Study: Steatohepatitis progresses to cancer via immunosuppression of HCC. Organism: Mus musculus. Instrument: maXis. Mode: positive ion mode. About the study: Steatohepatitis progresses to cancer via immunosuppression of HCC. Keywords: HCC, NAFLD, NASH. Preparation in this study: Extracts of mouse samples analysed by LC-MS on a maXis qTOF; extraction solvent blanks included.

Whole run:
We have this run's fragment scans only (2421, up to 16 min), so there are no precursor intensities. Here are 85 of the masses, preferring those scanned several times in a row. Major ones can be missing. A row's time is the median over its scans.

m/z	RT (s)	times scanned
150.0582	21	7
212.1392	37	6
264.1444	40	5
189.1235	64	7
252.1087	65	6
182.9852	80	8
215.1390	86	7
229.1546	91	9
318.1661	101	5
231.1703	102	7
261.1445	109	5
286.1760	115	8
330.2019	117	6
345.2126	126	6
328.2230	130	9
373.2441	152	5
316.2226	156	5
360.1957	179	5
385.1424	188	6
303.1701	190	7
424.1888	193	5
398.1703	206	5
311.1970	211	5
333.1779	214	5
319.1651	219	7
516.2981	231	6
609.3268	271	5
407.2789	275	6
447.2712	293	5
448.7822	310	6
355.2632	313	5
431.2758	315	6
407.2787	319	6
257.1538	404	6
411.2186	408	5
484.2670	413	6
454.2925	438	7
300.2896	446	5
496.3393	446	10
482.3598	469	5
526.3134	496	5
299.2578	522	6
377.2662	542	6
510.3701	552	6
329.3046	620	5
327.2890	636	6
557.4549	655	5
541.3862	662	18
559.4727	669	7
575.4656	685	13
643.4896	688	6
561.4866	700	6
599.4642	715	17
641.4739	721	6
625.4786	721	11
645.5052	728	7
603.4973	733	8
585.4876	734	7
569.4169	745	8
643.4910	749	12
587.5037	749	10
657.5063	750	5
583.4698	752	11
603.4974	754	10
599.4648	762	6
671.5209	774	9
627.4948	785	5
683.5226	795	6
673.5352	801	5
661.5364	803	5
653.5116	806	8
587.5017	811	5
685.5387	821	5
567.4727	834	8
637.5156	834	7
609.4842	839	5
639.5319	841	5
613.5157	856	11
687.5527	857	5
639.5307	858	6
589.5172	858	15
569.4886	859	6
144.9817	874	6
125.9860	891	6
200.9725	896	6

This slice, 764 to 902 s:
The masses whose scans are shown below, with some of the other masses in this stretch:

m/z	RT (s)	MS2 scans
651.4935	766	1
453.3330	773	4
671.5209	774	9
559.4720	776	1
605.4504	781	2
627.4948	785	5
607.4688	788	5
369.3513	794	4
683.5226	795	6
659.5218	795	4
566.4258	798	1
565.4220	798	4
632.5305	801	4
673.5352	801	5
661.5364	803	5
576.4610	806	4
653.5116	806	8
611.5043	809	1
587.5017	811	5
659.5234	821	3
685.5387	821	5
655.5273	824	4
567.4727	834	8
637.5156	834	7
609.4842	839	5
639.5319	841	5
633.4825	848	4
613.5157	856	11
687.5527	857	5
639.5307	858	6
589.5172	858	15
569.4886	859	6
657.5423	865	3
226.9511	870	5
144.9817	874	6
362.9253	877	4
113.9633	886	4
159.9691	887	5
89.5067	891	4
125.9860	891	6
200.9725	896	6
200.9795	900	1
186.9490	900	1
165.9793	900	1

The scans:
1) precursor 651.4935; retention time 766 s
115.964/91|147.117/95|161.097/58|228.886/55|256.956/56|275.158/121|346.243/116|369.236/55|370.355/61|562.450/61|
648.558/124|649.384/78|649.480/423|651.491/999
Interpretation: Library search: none. No confident formula. Low-mass fragments fit 147.117 C11H15+.

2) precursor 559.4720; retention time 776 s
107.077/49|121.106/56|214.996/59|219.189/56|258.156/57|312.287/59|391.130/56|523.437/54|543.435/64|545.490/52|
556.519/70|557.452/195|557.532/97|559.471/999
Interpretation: Ion formula probably C36H63O4+. This scan alone may not settle the call.

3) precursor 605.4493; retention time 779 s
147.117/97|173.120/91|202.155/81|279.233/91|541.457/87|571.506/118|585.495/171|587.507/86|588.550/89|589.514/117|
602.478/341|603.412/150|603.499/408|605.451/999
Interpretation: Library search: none. No confident formula. Low-mass fragments fit 147.117 C11H15+.

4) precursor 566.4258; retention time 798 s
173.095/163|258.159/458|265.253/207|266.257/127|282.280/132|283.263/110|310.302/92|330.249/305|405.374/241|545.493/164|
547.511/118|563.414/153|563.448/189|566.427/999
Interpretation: Ion formula probably C30H56N5O5+. This spectrum alone may not be enough to confirm it.
Ranked candidates for C30H55N5O5 [M+H]+: O=C1CCCCCNC(=O)CCCCCNC(=O)CCCCCNC(=O)CCCCCNC(=O)CCCCCN1, p=24% | not listed, p=76%
Fragment ions: 173.095 = C10H11N3+• | 258.159 = C15H20N3O+ | 265.253 = C18H33O+ | 282.280 = C18H36NO+ | 283.263 = C18H35O2+ | 330.249 = C15H32N5O3+ | 405.374 = C27H49O2+ | 566.427 = precursor

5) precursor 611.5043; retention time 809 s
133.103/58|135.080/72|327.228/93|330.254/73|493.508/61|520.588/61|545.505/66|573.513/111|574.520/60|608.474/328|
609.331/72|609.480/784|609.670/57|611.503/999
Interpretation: Ion formula probably C40H67O4+. This scan alone may not settle the call.

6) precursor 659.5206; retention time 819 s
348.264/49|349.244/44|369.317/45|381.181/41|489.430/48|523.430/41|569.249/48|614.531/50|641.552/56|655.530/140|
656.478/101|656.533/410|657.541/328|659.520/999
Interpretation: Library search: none. No confident formula.

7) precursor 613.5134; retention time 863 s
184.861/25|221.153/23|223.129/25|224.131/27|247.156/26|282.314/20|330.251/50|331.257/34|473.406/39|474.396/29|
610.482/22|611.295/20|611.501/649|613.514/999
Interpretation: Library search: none. Tentative formulas, best first: C35H69N2O6+, score 0.15.

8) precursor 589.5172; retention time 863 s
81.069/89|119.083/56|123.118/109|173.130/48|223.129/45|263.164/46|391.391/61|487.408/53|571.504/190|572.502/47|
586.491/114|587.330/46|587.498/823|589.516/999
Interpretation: Ion formula probably C38H69O4+. This scan alone may not settle the call.

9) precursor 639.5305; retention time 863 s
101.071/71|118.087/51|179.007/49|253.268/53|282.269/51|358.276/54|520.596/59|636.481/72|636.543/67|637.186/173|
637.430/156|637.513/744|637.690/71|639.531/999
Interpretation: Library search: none. No confident formula. Low-mass fragments fit 118.087 C5H12NO2+, 101.071 C4H9N2O+.

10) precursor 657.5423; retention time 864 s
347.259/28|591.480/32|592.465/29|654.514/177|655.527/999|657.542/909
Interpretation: Likely inorganic or metal-containing ion.

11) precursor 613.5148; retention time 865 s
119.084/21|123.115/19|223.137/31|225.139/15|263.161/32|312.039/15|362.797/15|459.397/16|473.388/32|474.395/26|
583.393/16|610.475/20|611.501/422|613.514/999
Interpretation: Ion formula probably C40H69O4+. This scan alone may not settle the call.

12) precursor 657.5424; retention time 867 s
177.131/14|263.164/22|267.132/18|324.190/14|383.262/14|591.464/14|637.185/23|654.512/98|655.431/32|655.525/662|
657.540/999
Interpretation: Ion formula probably C40H74NaO5+. This scan alone may not settle the call.

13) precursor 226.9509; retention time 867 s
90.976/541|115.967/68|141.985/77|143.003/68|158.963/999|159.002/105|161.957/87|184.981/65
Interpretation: Likely salt cluster ion.

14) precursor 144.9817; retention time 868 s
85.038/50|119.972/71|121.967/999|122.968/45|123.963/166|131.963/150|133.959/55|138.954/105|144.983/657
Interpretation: Likely inorganic or metal-containing ion.

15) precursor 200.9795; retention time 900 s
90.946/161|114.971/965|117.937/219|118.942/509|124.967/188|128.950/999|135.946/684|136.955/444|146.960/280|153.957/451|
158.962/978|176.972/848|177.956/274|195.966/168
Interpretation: Likely inorganic or metal-containing ion.

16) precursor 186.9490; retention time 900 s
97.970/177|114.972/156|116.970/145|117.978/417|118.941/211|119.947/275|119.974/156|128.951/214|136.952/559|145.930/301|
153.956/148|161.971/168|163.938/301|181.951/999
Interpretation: Likely inorganic or metal-containing ion.

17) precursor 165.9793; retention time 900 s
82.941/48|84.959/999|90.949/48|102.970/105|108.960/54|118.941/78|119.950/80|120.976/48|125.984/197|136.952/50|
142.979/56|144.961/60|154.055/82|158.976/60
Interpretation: Likely inorganic or metal-containing ion.

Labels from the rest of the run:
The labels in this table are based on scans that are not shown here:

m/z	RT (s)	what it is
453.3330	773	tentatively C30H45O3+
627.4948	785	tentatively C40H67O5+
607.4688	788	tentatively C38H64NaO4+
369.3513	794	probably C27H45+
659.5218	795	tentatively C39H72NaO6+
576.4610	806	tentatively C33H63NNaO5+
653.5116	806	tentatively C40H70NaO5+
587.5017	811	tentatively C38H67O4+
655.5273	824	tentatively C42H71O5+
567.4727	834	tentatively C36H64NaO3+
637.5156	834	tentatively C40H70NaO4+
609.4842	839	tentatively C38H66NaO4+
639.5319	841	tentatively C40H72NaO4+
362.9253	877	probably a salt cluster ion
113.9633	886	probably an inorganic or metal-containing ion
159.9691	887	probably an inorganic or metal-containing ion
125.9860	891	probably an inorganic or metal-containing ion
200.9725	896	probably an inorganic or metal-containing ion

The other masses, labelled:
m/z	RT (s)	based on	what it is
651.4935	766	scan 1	unlabelled
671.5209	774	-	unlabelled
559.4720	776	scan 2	tentatively C36H63O4+
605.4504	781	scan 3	unlabelled
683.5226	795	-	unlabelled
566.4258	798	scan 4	tentatively C30H56N5O5+
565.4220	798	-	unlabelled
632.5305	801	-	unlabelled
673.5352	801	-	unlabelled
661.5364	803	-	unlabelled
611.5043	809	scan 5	tentatively C40H67O4+
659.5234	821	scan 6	unlabelled
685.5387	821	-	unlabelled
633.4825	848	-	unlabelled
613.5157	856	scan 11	tentatively C40H69O4+
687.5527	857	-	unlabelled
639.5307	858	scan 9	unlabelled
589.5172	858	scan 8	tentatively C38H69O4+
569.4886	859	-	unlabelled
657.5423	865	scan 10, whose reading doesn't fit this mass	unlabelled
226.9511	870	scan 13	probably a salt cluster ion
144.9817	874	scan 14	probably an inorganic or metal-containing ion
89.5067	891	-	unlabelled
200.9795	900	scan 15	probably an inorganic or metal-containing ion
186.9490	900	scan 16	probably an inorganic or metal-containing ion
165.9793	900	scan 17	probably an inorganic or metal-containing ion